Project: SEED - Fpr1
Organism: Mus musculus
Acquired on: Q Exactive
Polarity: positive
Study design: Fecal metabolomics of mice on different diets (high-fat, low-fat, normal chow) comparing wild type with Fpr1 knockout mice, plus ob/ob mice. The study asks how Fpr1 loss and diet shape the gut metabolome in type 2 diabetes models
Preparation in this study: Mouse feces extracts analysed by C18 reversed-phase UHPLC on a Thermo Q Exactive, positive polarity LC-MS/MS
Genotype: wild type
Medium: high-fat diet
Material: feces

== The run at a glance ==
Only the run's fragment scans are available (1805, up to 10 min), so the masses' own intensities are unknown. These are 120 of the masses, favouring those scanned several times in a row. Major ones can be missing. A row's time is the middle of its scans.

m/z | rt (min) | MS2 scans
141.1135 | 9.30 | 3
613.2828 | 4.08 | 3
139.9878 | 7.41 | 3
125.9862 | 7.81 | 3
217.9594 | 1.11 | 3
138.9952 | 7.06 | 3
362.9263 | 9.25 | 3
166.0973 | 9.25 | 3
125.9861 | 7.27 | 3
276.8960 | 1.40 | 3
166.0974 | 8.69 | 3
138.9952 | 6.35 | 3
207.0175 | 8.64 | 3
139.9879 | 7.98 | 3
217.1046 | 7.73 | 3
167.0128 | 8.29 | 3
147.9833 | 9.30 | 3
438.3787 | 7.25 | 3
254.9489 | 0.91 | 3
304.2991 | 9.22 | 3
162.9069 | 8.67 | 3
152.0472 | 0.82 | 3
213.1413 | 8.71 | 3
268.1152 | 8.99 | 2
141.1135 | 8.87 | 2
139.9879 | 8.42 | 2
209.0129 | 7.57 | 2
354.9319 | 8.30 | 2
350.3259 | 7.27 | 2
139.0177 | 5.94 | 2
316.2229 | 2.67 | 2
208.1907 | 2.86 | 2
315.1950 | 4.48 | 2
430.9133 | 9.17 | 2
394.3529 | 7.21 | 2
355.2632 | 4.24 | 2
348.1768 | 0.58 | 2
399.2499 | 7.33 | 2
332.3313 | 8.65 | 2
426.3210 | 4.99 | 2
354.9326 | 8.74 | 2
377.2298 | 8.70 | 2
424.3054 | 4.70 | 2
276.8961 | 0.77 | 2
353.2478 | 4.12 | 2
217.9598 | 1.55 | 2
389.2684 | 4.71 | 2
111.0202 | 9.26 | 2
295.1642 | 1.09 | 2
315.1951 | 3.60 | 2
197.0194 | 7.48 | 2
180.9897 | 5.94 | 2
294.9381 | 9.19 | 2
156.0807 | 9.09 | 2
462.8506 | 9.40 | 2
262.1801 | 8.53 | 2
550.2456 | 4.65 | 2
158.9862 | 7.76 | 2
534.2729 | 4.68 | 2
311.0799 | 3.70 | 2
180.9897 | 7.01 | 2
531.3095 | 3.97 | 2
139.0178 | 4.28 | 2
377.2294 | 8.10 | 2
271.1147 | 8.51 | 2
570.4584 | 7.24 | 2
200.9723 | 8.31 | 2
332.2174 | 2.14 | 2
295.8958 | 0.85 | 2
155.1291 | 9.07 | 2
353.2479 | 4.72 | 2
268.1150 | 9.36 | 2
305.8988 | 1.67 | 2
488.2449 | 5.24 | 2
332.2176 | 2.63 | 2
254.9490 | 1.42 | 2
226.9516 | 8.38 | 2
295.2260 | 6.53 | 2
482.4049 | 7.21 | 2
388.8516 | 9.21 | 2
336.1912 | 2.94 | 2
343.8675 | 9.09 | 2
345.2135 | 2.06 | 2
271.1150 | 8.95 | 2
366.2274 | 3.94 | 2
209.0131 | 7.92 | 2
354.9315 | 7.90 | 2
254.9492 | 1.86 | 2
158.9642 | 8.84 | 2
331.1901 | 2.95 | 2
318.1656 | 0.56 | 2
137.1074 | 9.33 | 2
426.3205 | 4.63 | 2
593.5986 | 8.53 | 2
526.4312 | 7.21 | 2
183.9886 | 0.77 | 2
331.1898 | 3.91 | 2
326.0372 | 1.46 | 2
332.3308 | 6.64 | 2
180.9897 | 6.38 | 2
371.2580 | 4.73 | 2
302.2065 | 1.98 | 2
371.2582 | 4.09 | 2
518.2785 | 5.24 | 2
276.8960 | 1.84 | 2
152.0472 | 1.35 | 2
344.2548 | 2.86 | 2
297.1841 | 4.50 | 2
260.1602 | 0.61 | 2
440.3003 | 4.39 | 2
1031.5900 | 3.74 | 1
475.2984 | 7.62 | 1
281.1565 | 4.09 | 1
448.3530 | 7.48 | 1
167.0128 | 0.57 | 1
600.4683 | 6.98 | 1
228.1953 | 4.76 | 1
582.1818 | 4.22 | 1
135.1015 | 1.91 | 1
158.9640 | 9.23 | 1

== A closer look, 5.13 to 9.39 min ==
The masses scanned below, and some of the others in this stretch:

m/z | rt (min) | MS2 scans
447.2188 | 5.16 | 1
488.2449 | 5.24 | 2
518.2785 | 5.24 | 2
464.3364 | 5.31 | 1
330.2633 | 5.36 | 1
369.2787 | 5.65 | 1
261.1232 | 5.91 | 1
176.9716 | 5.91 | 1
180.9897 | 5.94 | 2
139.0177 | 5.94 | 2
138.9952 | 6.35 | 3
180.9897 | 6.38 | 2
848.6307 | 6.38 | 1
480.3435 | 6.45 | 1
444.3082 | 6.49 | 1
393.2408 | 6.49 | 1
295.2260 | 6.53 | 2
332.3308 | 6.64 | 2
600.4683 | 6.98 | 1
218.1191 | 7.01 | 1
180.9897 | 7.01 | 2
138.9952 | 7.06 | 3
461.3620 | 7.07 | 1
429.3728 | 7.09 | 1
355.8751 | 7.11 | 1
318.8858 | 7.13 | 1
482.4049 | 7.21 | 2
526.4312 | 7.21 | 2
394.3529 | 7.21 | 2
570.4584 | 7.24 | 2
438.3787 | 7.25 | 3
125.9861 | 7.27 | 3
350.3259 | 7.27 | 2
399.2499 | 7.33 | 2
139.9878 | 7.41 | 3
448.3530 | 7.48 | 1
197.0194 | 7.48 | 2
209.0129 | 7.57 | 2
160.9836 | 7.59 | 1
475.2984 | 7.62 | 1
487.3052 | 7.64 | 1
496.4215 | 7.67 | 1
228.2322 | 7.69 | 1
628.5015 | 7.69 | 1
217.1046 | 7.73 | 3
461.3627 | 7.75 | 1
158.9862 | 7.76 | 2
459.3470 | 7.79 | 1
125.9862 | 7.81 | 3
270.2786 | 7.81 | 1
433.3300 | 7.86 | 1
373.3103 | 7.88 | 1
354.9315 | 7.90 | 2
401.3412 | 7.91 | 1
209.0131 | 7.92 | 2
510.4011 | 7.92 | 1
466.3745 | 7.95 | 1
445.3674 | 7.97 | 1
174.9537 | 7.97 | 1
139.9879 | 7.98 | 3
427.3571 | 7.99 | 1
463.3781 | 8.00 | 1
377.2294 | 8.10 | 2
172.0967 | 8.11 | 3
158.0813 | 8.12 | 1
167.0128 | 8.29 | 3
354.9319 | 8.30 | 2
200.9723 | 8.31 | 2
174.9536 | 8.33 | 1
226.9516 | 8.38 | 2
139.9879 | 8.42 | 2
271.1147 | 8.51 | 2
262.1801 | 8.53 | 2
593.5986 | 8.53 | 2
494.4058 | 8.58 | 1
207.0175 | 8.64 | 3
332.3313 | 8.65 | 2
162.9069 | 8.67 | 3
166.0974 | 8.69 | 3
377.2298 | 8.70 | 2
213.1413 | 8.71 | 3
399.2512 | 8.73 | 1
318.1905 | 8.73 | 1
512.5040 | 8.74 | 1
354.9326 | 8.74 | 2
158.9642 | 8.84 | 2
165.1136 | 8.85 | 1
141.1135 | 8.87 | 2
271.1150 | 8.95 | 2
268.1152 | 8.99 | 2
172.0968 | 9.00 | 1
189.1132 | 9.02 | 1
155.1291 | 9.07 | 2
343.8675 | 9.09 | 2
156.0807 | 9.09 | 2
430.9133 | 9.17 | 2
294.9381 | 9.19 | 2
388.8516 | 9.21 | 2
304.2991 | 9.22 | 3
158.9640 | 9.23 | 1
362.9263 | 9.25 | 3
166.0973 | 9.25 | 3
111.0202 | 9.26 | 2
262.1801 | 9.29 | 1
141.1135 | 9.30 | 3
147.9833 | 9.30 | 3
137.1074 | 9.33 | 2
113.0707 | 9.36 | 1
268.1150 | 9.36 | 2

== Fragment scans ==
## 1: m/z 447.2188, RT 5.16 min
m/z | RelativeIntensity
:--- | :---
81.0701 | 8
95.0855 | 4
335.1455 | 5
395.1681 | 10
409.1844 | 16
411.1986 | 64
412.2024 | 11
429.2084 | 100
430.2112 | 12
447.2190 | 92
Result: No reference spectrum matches. Ranked ion formulas (unconfirmed): C19H36NaO10+, score 0.66; C25H35O5S+, score 0.22. If right, neutral C19H36O10, [M+Na]+. Assuming C19H36NaO10+: fragments: 429.2084 C19H34NaO9+, 95.0855 C7H11+, 81.0701 C6H9+. Precursor loses H2O to 429.2084, 2 H2O to 411.1986.

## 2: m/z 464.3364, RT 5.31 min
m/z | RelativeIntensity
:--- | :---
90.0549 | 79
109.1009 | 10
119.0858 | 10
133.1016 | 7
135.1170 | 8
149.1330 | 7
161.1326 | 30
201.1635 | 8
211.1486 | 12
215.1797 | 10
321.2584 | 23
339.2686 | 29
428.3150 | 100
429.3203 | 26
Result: Likely Ala-DCA, CC(NC(=O)CCC(C)C1CCC2C3CCC4CC(O)CCC4(C)C3CC(O)C12C)C(=O)O or a close isomer (C27H45NO5, [M+H]+).
Peak formulas, by exact mass: 428.3150 = C27H42NO3+ (2 H2O lost); 339.2686 = C24H35O+; 321.2584 = C24H33+; 215.1797 = C16H23+; 211.1486 = C16H19+; 201.1635 = C15H21+; 161.1326 = C12H17+; 149.1330 = C11H17+; 135.1170 = C10H15+; 133.1016 = C10H13+; 119.0858 = C9H11+; 109.1009 = C8H13+; 90.0549 = C3H8NO2+

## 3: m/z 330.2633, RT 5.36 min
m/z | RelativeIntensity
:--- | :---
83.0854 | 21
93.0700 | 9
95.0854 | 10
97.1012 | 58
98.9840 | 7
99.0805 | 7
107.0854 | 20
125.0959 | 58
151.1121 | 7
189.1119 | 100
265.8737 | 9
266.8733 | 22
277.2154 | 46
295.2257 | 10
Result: Ion C18H36NO4+, likely [M+NH4]+ of C18H32O4; structure open. Class: Fatty Acyls.
Peak formulas, by exact mass: 295.2257 = C18H31O3+ (H2O + NH3 lost); 277.2154 = C18H29O2+ (2 H2O + NH3 lost); 189.1119 = C9H17O4+; 151.1121 = C10H15O+; 125.0959 = C8H13O+; 107.0854 = C8H11+; 99.0805 = C6H11O+; 97.1012 = C7H13+; 95.0854 = C7H11+; 93.0700 = C7H9+; 83.0854 = C6H11+
Chance of each structure for C18H32O4 [M+NH4]+: 9-[(Z)-non-2-enoxy]-9-oxononanoic acid, CCCCCCC=CCOC(=O)CCCCCCCC(=O)O (0.49); none of these (0.51)

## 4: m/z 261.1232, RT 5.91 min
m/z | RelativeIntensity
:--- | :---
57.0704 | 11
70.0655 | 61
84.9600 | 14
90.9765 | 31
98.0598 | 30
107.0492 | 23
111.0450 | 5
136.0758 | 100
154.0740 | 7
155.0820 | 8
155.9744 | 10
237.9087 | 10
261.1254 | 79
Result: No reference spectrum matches. No confident formula. Low-mass fragments fit 155.0820 C7H11N2O2+, 136.0758 C8H10NO+, 107.0492 C7H7O+, 98.0598 C5H8NO+, 70.0655 C4H8N+, 57.0704 C4H9+.

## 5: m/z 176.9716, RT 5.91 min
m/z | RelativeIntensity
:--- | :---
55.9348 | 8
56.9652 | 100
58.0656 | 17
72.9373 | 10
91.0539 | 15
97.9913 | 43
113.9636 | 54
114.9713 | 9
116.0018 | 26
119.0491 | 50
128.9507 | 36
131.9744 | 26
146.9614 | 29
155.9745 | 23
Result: Reads as inorganic or metal-containing ion. A better scan would help confirm this.

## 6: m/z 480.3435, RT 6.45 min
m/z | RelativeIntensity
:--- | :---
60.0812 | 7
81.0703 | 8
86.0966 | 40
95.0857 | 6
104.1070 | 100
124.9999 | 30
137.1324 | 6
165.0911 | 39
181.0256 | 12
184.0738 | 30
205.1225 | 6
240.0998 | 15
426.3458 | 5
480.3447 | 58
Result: Ion C24H51NO6P+, likely [M+H]+ of C24H50NO6P; structure open. Class: Glycerophospholipids. A better scan would help confirm this.
Peak formulas, by exact mass: 480.3447 = precursor; 240.0998 = C8H19NO5P+; 205.1225 = C13H17O2+; 184.0738 = C5H15NO4P+; 181.0256 = C5H10O5P+; 165.0911 = C10H13O2+; 137.1324 = C10H17+; 124.9999 = C2H6O4P+; 104.1070 = C5H14NO+; 95.0857 = C7H11+; 86.0966 = C5H12N+; 81.0703 = C6H9+; 60.0812 = C3H10N+

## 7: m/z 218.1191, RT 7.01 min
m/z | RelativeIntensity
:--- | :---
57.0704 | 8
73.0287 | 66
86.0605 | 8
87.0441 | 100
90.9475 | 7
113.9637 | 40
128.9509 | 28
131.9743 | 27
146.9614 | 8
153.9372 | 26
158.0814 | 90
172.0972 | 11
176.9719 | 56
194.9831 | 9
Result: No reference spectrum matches. No confident formula. Low-mass fragments fit 87.0441 C4H7O2+, 86.0605 C4H8NO+, 73.0287 C3H5O2+, 57.0704 C4H9+.

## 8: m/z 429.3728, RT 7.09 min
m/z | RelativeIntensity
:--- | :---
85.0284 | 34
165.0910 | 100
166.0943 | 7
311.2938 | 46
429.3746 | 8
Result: Ion formula probably C29H49O2+. The call may need more than this one scan.
Peak formulas, by exact mass: 429.3746 = precursor; 311.2938 = C20H39O2+; 165.0910 = C10H13O2+; 85.0284 = C4H5O2+

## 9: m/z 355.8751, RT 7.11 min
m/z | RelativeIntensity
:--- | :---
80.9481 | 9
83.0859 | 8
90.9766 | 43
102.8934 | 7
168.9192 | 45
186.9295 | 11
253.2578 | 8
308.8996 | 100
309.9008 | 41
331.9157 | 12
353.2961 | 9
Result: Reads as inorganic or metal-containing ion.

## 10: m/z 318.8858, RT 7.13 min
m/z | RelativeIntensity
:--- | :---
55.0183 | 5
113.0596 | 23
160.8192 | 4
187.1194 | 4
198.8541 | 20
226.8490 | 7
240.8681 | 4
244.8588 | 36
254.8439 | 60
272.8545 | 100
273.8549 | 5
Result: Reads as inorganic or metal-containing ion.

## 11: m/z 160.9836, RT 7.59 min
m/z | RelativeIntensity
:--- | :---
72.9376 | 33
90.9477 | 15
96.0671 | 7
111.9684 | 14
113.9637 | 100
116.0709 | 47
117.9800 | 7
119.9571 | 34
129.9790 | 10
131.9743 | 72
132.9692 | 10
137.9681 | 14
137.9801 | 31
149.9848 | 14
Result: Reads as inorganic or metal-containing ion.

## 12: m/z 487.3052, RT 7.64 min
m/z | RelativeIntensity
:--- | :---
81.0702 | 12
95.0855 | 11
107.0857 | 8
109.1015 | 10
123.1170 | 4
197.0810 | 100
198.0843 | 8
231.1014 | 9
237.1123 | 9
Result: Composition C29H43O6+; not identified further. Class: Prenol lipids.
Peak formulas, by exact mass: 237.1123 = C13H17O4+; 231.1014 = C14H15O3+; 197.0810 = C10H13O4+; 123.1170 = C9H15+; 109.1015 = C8H13+; 107.0857 = C8H11+; 95.0855 = C7H11+; 81.0702 = C6H9+

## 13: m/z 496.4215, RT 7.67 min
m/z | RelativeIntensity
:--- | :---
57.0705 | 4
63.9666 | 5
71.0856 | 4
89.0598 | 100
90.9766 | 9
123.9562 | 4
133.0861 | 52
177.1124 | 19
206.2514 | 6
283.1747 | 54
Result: Ion C26H58NO7+, likely [M+NH4]+ of C26H54O7; structure open. Class: Organooxygen compounds.
Peak formulas, by exact mass: 283.1747 = C12H27O7+; 71.0856 = C5H11+; 57.0705 = C4H9+

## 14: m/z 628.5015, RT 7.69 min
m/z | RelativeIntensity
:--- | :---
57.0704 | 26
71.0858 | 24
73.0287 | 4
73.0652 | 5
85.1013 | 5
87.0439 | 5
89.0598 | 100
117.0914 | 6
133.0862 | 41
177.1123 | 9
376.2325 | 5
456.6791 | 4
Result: Ion C32H70NO10+, likely [M+NH4]+ of C32H66O10; structure open. Class: Organooxygen compounds.
Peak formulas, by exact mass: 177.1123 = C8H17O4+; 133.0862 = C6H13O3+; 117.0914 = C6H13O2+; 89.0598 = C4H9O2+; 87.0439 = C4H7O2+; 85.1013 = C6H13+; 73.0652 = C4H9O+; 73.0287 = C3H5O2+; 71.0858 = C5H11+; 57.0704 = C4H9+
Chance of each structure for C32H66O10 [M+NH4]+: CCCCCCCCCCCCCCOCCOCCOCCOCCOCCOCCOCCOCCOCCO (0.50); none of these (0.50)

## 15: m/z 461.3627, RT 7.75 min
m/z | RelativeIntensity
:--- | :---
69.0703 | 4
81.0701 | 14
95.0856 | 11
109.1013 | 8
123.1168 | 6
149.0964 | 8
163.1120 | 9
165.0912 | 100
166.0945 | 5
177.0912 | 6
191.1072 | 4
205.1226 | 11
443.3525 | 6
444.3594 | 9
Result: Composition C29H49O4+; not identified further. Class: Prenol lipids.
Peak formulas, by exact mass: 443.3525 = C29H47O3+ (H2O lost); 205.1226 = C13H17O2+; 191.1072 = C12H15O2+; 177.0912 = C11H13O2+; 165.0912 = C10H13O2+; 163.1120 = C11H15O+; 149.0964 = C10H13O+; 123.1168 = C9H15+; 109.1013 = C8H13+; 95.0856 = C7H11+; 81.0701 = C6H9+; 69.0703 = C5H9+

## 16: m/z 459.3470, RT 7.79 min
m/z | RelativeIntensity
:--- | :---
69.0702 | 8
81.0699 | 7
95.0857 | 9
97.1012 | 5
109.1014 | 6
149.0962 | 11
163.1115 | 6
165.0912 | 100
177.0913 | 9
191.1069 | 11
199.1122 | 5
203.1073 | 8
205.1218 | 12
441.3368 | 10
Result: Composition C29H47O4+; not identified further.
Peak formulas, by exact mass: 441.3368 = C29H45O3+ (H2O lost); 205.1218 = C13H17O2+; 203.1073 = C13H15O2+; 199.1122 = C14H15O+; 191.1069 = C12H15O2+; 177.0913 = C11H13O2+; 165.0912 = C10H13O2+; 163.1115 = C11H15O+; 149.0962 = C10H13O+; 109.1014 = C8H13+; 97.1012 = C7H13+; 95.0857 = C7H11+; 81.0699 = C6H9+; 69.0702 = C5H9+

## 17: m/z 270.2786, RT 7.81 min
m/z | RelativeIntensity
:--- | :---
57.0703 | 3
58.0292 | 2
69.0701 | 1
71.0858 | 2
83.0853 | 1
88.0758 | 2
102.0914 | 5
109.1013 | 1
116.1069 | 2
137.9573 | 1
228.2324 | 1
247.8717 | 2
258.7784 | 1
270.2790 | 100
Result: Ion C17H36NO+, likely [M+H]+ of C17H35NO; structure open. Class: Fatty Acyls.
Peak formulas, by exact mass: 270.2790 = precursor; 228.2324 = C14H30NO+ (C3H6 lost); 116.1069 = C6H14NO+; 109.1013 = C8H13+; 102.0914 = C5H12NO+; 88.0758 = C4H10NO+; 83.0853 = C6H11+; 71.0858 = C5H11+; 69.0701 = C5H9+; 58.0292 = C2H4NO+; 57.0703 = C4H9+
Chance of each structure for C17H35NO [M+H]+: N-Methyl hexadecanamide, CCCCCCCCCCCCCCCC(=O)NC (0.50); Heptadecanamide, CCCCCCCCCCCCCCCCC(N)=O (0.03); none of these (0.47)

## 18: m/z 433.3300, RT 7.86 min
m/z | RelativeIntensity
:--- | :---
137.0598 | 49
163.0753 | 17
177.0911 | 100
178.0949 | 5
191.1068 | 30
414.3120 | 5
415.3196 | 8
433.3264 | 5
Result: Composition C27H45O4+; not identified further. Class: Prenol lipids.
Peak formulas, by exact mass: 433.3264 = precursor; 415.3196 = C27H43O3+ (H2O lost); 191.1068 = C12H15O2+; 177.0911 = C11H13O2+; 163.0753 = C10H11O2+; 137.0598 = C8H9O2+

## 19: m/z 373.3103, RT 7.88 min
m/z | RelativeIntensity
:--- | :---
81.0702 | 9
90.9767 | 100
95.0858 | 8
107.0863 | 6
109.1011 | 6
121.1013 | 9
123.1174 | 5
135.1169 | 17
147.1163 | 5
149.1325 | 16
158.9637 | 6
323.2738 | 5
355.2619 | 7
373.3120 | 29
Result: Ion formula probably C25H41O2+. A better scan would help confirm this. Some main peaks are unassigned, so the spectrum may be mixed.

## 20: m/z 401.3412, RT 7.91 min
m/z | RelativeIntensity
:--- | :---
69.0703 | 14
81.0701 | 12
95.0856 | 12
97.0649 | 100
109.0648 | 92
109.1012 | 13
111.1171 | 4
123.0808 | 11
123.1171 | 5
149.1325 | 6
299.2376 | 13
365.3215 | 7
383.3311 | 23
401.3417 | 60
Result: Composition C27H45O2+; not identified further.
Peak formulas, by exact mass: 401.3417 = precursor; 383.3311 = C27H43O+ (H2O lost); 365.3215 = C27H41+ (2 H2O lost); 299.2376 = C21H31O+; 149.1325 = C11H17+; 123.1171 = C9H15+; 123.0808 = C8H11O+; 111.1171 = C8H15+; 109.1012 = C8H13+; 109.0648 = C7H9O+; 97.0649 = C6H9O+; 95.0856 = C7H11+; 81.0701 = C6H9+; 69.0703 = C5H9+

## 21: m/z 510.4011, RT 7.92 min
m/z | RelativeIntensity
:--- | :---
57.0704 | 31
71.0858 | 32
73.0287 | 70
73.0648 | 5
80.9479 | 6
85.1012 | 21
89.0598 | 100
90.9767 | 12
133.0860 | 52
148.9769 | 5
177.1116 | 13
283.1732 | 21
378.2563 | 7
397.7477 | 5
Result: Ion C26H56NO8+, likely [M+NH4]+ of C26H52O8; structure open. Class: Carboxylic acids and derivatives.
Peak formulas, by exact mass: 177.1116 = C8H17O4+; 133.0860 = C6H13O3+; 89.0598 = C4H9O2+; 85.1012 = C6H13+; 73.0648 = C4H9O+; 73.0287 = C3H5O2+; 71.0858 = C5H11+; 57.0704 = C4H9+
Chance of each structure for C26H52O8 [M+NH4]+: CCCCCCCCCCCCCOCCOCCOCCOCCOCCOCCOC=O (in silico) (0.05); CCCCCCCCCCCCCC(=O)OCCOCCOCCOCCOCCOCCO (0.05); none of these (0.90)

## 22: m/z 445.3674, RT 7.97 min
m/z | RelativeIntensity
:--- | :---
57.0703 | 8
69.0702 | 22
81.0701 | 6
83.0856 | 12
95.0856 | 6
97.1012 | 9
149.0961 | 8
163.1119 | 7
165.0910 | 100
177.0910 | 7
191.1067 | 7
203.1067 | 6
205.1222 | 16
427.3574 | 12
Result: Composition C29H49O3+; not identified further. Class: Prenol lipids.
Peak formulas, by exact mass: 427.3574 = C29H47O2+ (H2O lost); 205.1222 = C13H17O2+; 203.1067 = C13H15O2+; 191.1067 = C12H15O2+; 177.0910 = C11H13O2+; 165.0910 = C10H13O2+; 163.1119 = C11H15O+; 149.0961 = C10H13O+; 97.1012 = C7H13+; 95.0856 = C7H11+; 83.0856 = C6H11+; 81.0701 = C6H9+; 69.0702 = C5H9+; 57.0703 = C4H9+

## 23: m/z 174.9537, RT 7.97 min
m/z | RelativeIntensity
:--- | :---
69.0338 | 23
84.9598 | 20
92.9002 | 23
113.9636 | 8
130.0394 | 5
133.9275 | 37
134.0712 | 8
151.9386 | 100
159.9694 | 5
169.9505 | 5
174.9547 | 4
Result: Reads as inorganic or metal-containing ion.

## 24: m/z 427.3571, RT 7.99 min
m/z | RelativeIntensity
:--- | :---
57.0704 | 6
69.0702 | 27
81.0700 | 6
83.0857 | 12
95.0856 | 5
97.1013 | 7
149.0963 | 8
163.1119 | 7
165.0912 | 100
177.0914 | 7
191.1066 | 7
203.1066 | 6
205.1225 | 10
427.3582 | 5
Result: Composition C29H47O2+; not identified further. Class: Prenol lipids.
Peak formulas, by exact mass: 427.3582 = precursor; 205.1225 = C13H17O2+; 203.1066 = C13H15O2+; 191.1066 = C12H15O2+; 177.0914 = C11H13O2+; 165.0912 = C10H13O2+; 163.1119 = C11H15O+; 149.0963 = C10H13O+; 97.1013 = C7H13+; 95.0856 = C7H11+; 83.0857 = C6H11+; 81.0700 = C6H9+; 69.0702 = C5H9+; 57.0704 = C4H9+

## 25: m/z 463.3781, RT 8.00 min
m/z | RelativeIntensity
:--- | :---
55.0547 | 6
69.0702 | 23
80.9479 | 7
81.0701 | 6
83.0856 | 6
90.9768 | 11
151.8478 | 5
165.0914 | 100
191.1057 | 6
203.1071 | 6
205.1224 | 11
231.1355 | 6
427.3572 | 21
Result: Tentatively Cc1c(C)c2c(c(C)c1O)CCC(C)(CCCC(C)CCCC(C)(O)CCCC(C)(C)O)O2 or a related isomer (C29H50O4, [M+H]+). Class: Prenol lipids.
Peak formulas, by exact mass: 427.3572 = C29H47O2+ (2 H2O lost); 205.1224 = C13H17O2+; 203.1071 = C13H15O2+; 191.1057 = C12H15O2+; 165.0914 = C10H13O2+; 83.0856 = C6H11+; 81.0701 = C6H9+; 69.0702 = C5H9+; 55.0547 = C4H7+
Chance of each structure for C29H50O4 [M+H]+: Cc1c(C)c2c(c(C)c1O)CCC(C)(CCCC(C)CCCC(C)(O)CCCC(C)(C)O)O2 (0.39); Cc1c(C)c2c(c(C)c1O)CCC(C)(CCCC(C)CC(O)CC(C)CCCC(C)(C)O)O2 (0.06); none of these (0.55)

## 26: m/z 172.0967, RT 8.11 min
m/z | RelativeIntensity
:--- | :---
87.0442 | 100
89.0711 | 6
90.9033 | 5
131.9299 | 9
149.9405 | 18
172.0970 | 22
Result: Composition C8H14NO3+; not identified further.
Peak formulas, by exact mass: 172.0970 = precursor; 87.0442 = C4H7O2+ (C4H7NO lost)

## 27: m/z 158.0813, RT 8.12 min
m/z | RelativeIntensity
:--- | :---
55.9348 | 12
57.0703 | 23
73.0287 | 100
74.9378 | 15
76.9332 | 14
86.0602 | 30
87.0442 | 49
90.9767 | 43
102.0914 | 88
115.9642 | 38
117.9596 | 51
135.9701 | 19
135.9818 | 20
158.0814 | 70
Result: Ion formula probably C7H12NO3+.
Peak formulas, by exact mass: 158.0814 = precursor; 102.0914 = C5H12NO+ (C2O2 lost); 87.0442 = C4H7O2+ (C3H5NO lost); 86.0602 = C4H8NO+ (C3H4O2 lost); 73.0287 = C3H5O2+ (C4H7NO lost); 57.0703 = C4H9+

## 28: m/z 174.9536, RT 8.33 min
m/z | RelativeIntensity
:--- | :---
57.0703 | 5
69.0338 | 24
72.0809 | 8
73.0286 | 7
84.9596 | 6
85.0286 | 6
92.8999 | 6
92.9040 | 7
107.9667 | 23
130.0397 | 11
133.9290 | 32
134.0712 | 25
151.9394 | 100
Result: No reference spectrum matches. No confident formula.

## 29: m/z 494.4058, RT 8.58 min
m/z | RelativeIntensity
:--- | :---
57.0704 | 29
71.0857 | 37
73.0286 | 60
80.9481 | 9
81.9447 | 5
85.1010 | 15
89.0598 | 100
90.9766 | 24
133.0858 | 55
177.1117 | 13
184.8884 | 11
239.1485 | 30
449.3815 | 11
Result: Ion C26H56NO7+, likely [M+NH4]+ of C26H52O7; structure open.
Peak formulas, by exact mass: 239.1485 = C10H23O6+; 85.1010 = C6H13+; 73.0286 = C3H5O2+; 71.0857 = C5H11+; 57.0704 = C4H9+
Chance of each structure for C26H52O7 [M+NH4]+: CCCCCCCCCCCCCCCOCCOCCOCCOCCOCCOC=O (in silico) (0.09); CCCCCCCCCCCCCCCC(=O)OCCOCCOCCOCCOCCO (0.05); none of these (0.86)

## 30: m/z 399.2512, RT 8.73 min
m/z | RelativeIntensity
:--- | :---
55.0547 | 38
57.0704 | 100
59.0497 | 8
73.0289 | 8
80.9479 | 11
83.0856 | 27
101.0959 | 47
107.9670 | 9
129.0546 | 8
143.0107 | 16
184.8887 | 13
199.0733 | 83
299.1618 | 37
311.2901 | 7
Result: C18H39O7P, seen as [M+H]+; assigned to Tri(butoxyethyl)phosphate, CCCCOCCOP(=O)(OCCOCCCC)OCCOCCCC. Class: Organic phosphoric acids and derivatives.
Peak formulas, by exact mass: 299.1618 = C12H28O6P+ from *OP(=O)(OCCOCCCC)OCCOCCCC; 199.0733 = C6H16O5P+; 143.0107 = C2H8O5P+; 129.0546 = C6H9O3+; 101.0959 = C6H13O+ from *CCOCCCC; 83.0856 = C6H11+; 73.0289 = C3H5O2+; 59.0497 = C3H7O+; 57.0704 = C4H9+ from *CCCC; 55.0547 = C4H7+
Chance of each structure for C18H39O7P [M+H]+: Tri(butoxyethyl)phosphate, CCCCOCCOP(=O)(OCCOCCCC)OCCOCCCC (0.95); none of these (0.05)

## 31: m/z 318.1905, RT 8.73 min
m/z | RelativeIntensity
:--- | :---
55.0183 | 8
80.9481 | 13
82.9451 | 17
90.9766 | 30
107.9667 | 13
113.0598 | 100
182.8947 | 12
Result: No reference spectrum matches. No confident formula. Low-mass fragments fit 113.0598 C6H9O2+, 55.0183 C3H3O+.

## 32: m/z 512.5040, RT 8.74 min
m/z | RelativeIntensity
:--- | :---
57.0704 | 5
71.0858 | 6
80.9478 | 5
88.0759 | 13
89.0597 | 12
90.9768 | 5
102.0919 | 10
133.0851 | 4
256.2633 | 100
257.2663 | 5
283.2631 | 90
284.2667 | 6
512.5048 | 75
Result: Composition C32H66NO3+; not identified further.
Peak formulas, by exact mass: 512.5048 = precursor; 283.2631 = C18H35O2+; 256.2633 = C16H34NO+; 102.0919 = C5H12NO+; 88.0759 = C4H10NO+; 71.0858 = C5H11+; 57.0704 = C4H9+

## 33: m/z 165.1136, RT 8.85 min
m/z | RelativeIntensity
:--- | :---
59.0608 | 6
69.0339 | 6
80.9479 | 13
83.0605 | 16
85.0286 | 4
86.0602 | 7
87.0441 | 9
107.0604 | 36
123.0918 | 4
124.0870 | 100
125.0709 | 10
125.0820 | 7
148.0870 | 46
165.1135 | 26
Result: Composition C8H13N4+; not identified further.
Peak formulas, by exact mass: 165.1135 = precursor; 148.0870 = C8H10N3+ (NH3 lost); 125.0820 = C5H9N4+ (C3H4 lost); 124.0870 = C6H10N3+ (C2H3N lost); 123.0918 = C7H11N2+ (CH2N2 lost); 107.0604 = C6H7N2+ (C2H6N2 lost); 83.0605 = C4H7N2+ (C4H6N2 lost); 59.0608 = C2H7N2+

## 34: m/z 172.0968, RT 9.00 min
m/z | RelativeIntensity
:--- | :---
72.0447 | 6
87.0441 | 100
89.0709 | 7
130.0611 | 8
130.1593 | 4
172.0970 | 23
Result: Composition C8H14NO3+; not identified further.
Peak formulas, by exact mass: 172.0970 = precursor; 87.0441 = C4H7O2+ (C4H7NO lost); 72.0447 = C3H6NO+

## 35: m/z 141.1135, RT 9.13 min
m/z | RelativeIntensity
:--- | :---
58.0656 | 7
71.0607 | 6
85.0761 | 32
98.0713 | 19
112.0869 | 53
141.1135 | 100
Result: Putatively Methenamine (C6H12N4, [M+H]+): C1N2CN3CN1CN(C2)C3 Regioisomers cannot be ruled out by MS2. Compound class: Organoheterocyclic compounds / Triazinanes.
Peak formulas, by exact mass: 141.1135 = precursor; 112.0869 = C5H10N3+ (CH3N lost); 98.0713 = C4H8N3+ (C2H5N lost); 85.0761 = C4H9N2+ (C2H4N2 lost); 71.0607 = C3H7N2+ (C3H6N2 lost); 58.0656 = C3H8N+ (C3H5N3 lost)

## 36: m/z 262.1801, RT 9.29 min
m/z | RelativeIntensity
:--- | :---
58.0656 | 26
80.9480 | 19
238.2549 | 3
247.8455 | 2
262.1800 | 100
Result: Composition C16H24NO2+; not identified further.
Peak formulas, by exact mass: 262.1800 = precursor; 58.0656 = C3H8N+

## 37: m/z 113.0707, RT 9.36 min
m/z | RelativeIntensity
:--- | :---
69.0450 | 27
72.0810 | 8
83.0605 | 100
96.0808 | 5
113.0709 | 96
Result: Composition C5H9N2O+; not identified further.
Peak formulas, by exact mass: 113.0709 = precursor; 83.0605 = C4H7N2+ (CH2O lost); 69.0450 = C3H5N2+ (C2H4O lost)

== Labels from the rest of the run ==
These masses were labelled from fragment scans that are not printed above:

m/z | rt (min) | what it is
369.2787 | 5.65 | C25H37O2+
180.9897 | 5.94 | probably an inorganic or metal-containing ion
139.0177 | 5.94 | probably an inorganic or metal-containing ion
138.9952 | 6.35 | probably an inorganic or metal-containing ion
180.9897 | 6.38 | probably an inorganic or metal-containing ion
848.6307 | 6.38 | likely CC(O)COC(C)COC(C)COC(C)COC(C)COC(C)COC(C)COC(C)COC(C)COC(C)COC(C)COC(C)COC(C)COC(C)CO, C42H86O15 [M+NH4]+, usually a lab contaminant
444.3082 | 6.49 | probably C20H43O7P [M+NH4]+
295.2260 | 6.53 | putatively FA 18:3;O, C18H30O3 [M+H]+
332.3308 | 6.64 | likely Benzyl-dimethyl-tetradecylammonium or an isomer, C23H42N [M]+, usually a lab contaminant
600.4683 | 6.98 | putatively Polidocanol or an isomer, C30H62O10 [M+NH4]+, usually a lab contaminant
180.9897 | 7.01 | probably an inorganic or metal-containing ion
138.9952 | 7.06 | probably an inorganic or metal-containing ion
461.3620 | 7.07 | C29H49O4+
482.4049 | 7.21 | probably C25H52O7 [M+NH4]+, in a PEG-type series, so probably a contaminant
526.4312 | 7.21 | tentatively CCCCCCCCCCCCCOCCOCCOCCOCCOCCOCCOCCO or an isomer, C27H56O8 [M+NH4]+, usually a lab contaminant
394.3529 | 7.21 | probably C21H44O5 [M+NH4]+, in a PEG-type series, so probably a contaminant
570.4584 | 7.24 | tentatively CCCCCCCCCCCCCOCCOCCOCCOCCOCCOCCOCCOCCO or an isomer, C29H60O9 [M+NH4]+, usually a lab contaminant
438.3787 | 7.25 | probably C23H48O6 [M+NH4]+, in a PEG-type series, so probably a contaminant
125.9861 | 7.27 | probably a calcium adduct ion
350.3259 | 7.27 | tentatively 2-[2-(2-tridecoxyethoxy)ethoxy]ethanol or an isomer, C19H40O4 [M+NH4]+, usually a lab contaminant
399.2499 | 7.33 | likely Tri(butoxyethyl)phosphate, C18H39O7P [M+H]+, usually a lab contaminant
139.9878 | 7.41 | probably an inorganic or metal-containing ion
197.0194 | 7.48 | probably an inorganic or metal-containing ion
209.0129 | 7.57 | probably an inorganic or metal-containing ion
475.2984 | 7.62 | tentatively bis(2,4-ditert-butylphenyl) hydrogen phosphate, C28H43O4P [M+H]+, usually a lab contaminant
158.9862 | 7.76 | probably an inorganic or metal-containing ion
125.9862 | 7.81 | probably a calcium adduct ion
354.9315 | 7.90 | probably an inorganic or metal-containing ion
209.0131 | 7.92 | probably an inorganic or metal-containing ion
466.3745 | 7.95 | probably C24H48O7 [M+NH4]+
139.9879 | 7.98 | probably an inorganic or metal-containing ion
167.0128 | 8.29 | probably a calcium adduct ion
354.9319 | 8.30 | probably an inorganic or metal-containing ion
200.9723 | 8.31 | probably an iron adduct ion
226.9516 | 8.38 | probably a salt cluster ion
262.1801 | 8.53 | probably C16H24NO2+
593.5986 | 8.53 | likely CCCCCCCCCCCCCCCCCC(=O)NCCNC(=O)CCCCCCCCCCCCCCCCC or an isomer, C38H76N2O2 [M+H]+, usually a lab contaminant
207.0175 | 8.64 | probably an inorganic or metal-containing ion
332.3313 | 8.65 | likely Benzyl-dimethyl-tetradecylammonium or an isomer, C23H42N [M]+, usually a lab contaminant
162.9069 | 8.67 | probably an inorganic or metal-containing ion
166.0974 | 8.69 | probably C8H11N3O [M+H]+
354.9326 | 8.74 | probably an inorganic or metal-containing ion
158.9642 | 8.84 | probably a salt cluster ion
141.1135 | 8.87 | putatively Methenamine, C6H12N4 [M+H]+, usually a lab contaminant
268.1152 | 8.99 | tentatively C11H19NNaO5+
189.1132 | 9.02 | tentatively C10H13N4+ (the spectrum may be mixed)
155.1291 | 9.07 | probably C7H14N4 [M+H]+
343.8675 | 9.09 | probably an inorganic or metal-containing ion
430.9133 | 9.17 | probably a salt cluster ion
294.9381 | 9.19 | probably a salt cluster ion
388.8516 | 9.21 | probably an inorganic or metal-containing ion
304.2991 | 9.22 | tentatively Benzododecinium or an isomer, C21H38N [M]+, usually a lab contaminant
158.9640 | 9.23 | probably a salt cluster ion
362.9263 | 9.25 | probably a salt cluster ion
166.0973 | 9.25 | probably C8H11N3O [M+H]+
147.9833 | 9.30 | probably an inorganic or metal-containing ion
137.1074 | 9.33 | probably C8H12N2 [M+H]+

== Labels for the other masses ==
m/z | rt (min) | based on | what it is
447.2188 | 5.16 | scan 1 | unknown
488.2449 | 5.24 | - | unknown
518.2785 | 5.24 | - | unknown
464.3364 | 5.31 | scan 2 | likely Ala-DCA or an isomer, C27H45NO5 [M+H]+
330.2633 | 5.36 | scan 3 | probably C18H32O4 [M+NH4]+
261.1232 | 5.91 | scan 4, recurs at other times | unknown (perhaps background, or a peak's tail)
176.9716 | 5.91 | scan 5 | probably an inorganic or metal-containing ion
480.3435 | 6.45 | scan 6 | probably C24H50NO6P [M+H]+
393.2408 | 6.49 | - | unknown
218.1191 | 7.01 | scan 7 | unknown
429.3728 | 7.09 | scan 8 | tentatively C29H49O2+
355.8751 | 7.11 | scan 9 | probably an inorganic or metal-containing ion
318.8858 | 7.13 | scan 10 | probably an inorganic or metal-containing ion
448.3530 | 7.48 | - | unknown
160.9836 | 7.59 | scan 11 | probably an inorganic or metal-containing ion
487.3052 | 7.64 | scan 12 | C29H43O6+
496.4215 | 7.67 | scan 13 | probably C26H54O7 [M+NH4]+
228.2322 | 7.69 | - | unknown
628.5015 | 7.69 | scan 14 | probably C32H66O10 [M+NH4]+
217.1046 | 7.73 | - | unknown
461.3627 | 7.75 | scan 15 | C29H49O4+
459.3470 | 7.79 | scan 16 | C29H47O4+
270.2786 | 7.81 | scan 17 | probably C17H35NO [M+H]+
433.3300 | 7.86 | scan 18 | C27H45O4+
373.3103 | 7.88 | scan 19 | tentatively C25H41O2+ (the spectrum may be mixed)
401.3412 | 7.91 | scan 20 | C27H45O2+
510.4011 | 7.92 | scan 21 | probably C26H52O8 [M+NH4]+
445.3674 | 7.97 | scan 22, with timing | probably [M+H-H2O]+ of the molecule that gives 463.3781 (C29H50O4)
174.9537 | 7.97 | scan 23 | probably an inorganic or metal-containing ion
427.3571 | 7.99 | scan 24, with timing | probably [M+H-2H2O]+ of the molecule that gives 463.3781 (C29H50O4)
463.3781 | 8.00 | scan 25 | tentatively Cc1c(C)c2c(c(C)c1O)CCC(C)(CCCC(C)CCCC(C)(O)CCCC(C)(C)O)O2 or an isomer, C29H50O4 [M+H]+
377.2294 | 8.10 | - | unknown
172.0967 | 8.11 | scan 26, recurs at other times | C8H14NO3+ (perhaps background, or a peak's tail)
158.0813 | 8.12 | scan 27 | tentatively C7H12NO3+
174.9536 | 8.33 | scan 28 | unknown
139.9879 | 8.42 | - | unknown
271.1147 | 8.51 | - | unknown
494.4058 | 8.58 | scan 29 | probably C26H52O7 [M+NH4]+
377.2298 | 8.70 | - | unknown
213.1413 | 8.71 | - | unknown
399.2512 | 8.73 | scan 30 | Tri(butoxyethyl)phosphate, C18H39O7P [M+H]+, usually a lab contaminant
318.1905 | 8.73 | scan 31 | unknown
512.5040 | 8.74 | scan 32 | C32H66NO3+
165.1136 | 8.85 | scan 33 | C8H13N4+
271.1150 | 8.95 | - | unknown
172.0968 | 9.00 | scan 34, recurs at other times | C8H14NO3+ (perhaps background, or a peak's tail)
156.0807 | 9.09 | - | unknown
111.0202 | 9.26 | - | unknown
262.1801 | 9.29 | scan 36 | C16H24NO2+
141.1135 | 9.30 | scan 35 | putatively Methenamine, C6H12N4 [M+H]+, usually a lab contaminant
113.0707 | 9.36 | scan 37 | C5H9N2O+
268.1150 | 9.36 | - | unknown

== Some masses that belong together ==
- At 8.00 min, 3 masses probably come from one molecule, tentatively Cc1c(C)c2c(c(C)c1O)CCC(C)(CCCC(C)CCCC(C)(O)CCCC(C)(C)O)O2 or an isomer (C29H50O4): 463.3781 [M+H]+, 445.3674 [M+H-H2O]+ and 427.3571 [M+H-2H2O]+.